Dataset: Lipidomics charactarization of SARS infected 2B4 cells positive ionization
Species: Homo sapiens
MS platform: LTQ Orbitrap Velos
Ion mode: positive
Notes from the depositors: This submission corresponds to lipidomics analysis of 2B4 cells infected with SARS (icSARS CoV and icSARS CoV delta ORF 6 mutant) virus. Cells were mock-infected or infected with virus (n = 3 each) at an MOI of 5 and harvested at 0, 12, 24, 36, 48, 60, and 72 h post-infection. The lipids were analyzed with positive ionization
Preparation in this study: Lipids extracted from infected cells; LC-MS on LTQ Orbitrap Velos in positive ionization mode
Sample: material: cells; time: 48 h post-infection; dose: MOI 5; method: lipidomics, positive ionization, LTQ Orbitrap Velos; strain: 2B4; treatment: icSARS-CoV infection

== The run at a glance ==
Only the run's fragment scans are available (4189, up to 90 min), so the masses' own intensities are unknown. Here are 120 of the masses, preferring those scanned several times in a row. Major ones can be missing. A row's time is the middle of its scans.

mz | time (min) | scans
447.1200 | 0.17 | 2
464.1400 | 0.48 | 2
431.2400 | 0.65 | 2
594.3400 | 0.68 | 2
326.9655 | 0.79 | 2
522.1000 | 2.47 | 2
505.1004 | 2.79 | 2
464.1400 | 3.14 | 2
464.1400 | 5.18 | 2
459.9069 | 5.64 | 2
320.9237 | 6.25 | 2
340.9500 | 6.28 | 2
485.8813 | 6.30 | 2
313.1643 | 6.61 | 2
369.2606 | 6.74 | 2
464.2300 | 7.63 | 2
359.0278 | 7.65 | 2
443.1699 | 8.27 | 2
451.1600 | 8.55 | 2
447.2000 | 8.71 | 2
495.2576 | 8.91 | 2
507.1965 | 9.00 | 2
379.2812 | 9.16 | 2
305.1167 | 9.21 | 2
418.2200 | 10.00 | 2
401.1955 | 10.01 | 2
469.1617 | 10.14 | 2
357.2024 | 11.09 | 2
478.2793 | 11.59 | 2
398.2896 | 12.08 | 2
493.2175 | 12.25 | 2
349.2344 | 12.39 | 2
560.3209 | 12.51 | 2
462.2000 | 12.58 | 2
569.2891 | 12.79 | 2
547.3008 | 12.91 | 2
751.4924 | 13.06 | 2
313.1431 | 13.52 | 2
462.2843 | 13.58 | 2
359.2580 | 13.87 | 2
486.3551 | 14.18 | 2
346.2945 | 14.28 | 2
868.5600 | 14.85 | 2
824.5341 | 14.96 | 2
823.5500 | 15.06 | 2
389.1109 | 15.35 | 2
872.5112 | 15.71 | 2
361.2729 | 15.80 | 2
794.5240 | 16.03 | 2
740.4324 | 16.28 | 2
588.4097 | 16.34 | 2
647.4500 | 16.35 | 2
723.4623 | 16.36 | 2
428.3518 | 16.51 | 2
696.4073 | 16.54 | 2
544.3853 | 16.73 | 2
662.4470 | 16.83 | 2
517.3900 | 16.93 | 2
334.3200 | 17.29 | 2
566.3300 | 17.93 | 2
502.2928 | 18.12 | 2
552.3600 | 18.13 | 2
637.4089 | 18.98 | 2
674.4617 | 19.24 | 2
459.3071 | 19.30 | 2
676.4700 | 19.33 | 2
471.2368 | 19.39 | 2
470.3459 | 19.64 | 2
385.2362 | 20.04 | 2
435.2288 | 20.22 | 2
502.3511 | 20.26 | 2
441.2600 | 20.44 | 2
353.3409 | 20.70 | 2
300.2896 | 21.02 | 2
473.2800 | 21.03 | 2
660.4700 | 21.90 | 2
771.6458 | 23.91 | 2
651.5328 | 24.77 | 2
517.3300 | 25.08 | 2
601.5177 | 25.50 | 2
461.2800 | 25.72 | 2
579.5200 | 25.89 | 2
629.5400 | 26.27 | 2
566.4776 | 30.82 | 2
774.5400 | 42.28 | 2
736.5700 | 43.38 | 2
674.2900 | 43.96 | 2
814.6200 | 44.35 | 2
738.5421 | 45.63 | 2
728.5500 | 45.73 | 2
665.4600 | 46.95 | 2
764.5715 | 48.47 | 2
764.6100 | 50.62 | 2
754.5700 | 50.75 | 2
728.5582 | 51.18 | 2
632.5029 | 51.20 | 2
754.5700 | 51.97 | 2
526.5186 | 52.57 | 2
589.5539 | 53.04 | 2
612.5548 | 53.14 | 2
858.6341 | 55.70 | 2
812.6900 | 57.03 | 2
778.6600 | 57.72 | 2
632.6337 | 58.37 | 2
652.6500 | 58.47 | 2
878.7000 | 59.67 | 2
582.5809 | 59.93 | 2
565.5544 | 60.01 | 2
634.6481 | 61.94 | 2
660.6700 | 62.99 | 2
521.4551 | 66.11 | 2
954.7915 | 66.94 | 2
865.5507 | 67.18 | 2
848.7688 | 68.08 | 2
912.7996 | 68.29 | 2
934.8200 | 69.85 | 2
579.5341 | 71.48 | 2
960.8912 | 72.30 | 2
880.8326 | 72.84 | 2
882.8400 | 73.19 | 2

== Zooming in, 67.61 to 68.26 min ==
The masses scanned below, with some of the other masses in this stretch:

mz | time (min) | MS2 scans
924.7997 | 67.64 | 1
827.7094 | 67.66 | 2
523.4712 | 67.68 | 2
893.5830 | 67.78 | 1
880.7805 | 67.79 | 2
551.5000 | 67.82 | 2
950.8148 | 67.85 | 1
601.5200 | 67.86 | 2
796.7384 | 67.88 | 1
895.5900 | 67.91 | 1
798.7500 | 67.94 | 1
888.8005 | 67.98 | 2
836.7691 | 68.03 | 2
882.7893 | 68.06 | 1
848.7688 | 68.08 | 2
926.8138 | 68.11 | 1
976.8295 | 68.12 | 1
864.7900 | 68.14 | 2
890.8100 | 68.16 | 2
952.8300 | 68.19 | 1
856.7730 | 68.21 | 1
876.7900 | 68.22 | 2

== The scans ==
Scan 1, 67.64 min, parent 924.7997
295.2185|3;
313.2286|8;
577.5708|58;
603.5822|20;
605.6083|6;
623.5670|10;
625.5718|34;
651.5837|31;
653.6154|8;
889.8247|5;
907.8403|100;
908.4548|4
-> Ion formula C59H106NO6+; adduct and structure open. A better scan would help confirm this.

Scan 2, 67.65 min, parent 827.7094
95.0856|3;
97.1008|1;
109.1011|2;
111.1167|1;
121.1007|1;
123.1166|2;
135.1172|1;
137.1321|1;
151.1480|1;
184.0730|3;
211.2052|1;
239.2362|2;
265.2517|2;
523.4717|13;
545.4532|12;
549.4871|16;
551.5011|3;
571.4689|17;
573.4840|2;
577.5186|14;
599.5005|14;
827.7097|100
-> C51H96NaO6+; most likely C51H96O6 as [M+Na]+. No structure assigned. Class: Glycerolipids.
Assigned peaks:
  95.0856: C7H11+
  97.1008: C7H13+
  109.1011: C8H13+
  111.1167: C8H15+
  123.1166: C9H15+
  137.1321: C10H17+
  211.2052: C14H27O+
  239.2362: C16H31O+
  265.2517: C18H33O+
  571.4689: C35H64NaO4+
  573.4840: C35H66NaO4+
  599.5005: C37H68NaO4+
  827.7097: C51H96NaO6+ precursor

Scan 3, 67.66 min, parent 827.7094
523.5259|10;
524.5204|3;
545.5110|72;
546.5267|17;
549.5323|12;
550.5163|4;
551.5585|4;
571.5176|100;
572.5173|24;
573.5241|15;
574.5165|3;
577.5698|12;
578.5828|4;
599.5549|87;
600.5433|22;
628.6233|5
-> Ion formula C51H96NaO6+; adduct and structure open. A better scan would help confirm this.

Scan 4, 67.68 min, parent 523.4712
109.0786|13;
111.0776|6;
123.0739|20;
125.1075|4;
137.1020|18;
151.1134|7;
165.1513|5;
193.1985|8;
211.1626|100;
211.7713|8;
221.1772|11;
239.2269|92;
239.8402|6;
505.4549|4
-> Ion formula C33H63O4+; adduct and structure open. A better scan would help confirm this. Some main peaks are unassigned, so the spectrum may be mixed.

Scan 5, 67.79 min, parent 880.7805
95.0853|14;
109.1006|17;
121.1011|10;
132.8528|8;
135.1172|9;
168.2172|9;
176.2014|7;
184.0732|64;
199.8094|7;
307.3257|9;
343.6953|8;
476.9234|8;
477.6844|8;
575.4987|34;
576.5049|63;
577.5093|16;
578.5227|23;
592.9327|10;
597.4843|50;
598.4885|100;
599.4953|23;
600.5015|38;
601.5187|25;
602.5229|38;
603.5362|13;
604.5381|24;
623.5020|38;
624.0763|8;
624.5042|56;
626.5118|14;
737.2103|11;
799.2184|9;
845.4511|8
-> Fragments with one fitting formula: 135.1172 C10H15+, 121.1011 C9H13+, 109.1006 C8H13+, 95.0853 C7H11+.

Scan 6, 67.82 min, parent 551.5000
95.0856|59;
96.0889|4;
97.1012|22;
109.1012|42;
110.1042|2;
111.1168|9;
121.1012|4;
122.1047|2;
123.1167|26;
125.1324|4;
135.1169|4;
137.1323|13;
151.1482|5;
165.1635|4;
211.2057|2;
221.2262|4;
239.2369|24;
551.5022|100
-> Best ion formula, uncertain: C35H67O4+. A better scan would help confirm this.
Assigned peaks:
  95.0856: C7H11+
  97.1012: C7H13+
  109.1012: C8H13+
  111.1168: C8H15+
  121.1012: C9H13+
  123.1167: C9H15+
  125.1324: C9H17+
  135.1169: C10H15+
  137.1323: C10H17+
  151.1482: C11H19+
  165.1635: C12H21+
  221.2262: C16H29+
  239.2369: C16H31O+
  551.5022: C35H67O4+ precursor

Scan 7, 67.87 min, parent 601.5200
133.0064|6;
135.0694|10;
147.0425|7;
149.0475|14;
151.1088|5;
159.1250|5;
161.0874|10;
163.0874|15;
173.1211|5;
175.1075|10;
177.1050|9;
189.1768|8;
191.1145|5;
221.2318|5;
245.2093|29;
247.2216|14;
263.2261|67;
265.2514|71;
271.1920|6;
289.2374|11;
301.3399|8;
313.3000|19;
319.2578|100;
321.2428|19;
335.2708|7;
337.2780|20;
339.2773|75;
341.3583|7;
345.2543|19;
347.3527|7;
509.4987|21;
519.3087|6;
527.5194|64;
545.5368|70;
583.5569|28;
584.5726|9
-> Best ion formula, uncertain: C39H69O4+. A better scan would help confirm this. Some main peaks are unassigned, so the spectrum may be mixed.

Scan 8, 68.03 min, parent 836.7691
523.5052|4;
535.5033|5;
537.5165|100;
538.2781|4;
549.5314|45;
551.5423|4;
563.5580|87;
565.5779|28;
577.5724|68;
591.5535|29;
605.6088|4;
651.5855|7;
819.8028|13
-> Best ion formula, uncertain: C52H102NO6+.

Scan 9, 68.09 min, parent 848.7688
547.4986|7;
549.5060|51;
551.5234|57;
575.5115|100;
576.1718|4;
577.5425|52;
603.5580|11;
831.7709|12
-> Ion formula C53H102NO6+; adduct and structure open.
Assigned peaks:
  831.7709: C53H101NO5+•

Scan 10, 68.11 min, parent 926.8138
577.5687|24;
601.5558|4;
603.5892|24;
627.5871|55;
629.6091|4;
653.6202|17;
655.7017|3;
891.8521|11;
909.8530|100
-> Best ion formula, uncertain: C59H108NO6+.

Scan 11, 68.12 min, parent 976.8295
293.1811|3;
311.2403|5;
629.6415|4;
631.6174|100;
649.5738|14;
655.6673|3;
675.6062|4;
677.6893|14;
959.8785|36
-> Best ion formula, uncertain: C63H110NO6+.
Assigned peaks:
  631.6174: C46H79+
  649.5738: C41H77O5+

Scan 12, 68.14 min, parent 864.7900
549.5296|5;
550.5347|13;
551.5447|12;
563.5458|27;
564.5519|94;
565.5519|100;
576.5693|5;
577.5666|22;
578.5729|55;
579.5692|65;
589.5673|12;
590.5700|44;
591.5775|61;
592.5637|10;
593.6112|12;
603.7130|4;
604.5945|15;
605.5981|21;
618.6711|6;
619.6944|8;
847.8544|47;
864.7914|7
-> Best ion formula, uncertain: C54H104NO6+. The selected precursor is its M+2 isotope peak.

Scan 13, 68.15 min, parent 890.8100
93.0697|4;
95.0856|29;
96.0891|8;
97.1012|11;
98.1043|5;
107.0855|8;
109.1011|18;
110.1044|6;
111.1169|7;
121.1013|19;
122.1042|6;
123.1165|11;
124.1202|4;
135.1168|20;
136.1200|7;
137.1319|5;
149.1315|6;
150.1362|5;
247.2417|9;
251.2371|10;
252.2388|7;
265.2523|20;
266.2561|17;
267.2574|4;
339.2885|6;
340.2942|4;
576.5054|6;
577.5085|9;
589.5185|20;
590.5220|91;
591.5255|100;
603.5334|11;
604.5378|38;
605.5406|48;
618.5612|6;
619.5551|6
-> Best ion formula, uncertain: C56H106NO6+. The selected precursor is its M+2 isotope peak.

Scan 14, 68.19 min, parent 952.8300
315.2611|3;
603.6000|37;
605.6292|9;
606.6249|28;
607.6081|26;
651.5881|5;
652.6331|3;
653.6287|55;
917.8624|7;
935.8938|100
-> Best ion formula, uncertain: C61H110NO6+. A better scan would help confirm this.

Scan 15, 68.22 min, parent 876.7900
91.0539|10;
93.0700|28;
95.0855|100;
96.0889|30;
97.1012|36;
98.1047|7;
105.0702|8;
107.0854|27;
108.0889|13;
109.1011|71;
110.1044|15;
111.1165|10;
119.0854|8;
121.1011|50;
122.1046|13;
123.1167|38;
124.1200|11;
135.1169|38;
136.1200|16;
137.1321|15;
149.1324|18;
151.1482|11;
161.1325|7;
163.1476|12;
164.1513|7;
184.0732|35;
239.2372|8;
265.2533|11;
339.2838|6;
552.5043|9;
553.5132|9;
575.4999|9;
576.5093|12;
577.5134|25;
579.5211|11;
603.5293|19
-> Fragments with one fitting formula: 163.1476 C12H19+, 161.1325 C12H17+, 151.1482 C11H19+, 149.1324 C11H17+, 137.1321 C10H17+, 135.1169 C10H15+, 123.1167 C9H15+, 121.1011 C9H13+, 119.0854 C9H11+, 111.1165 C8H15+, 109.1011 C8H13+, 107.0854 C8H11+, 105.0702 C8H9+, 97.1012 C7H13+, 95.0855 C7H11+, 93.0700 C7H9+, 91.0539 C7H7+.

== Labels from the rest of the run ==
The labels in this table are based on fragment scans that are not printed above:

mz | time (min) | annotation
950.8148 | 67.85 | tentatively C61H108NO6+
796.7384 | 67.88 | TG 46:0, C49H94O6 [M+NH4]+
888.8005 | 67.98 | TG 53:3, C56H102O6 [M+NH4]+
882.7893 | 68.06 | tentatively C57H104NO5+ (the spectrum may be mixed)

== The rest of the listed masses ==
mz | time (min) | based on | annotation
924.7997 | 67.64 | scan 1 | probably C59H106NO6+
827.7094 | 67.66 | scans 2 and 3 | probably C51H96O6 [M+Na]+
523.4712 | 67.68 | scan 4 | probably C33H63O4+ (the spectrum may be mixed)
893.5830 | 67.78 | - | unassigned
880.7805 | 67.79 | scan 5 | unassigned
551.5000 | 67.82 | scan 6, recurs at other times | tentatively C35H67O4+ (perhaps background, or a peak's tail)
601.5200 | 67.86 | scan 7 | tentatively C39H69O4+ (the spectrum may be mixed)
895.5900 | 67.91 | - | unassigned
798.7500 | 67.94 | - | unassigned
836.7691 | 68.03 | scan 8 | tentatively C52H102NO6+
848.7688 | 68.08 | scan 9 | C53H102NO6+
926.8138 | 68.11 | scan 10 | tentatively C59H108NO6+
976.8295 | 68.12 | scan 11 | tentatively C63H110NO6+
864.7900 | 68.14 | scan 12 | perhaps an isotope peak of C54H104NO6+
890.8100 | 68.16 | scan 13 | perhaps an isotope peak of C56H106NO6+
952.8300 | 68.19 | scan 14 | tentatively C61H110NO6+
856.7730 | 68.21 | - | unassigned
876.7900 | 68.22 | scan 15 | unassigned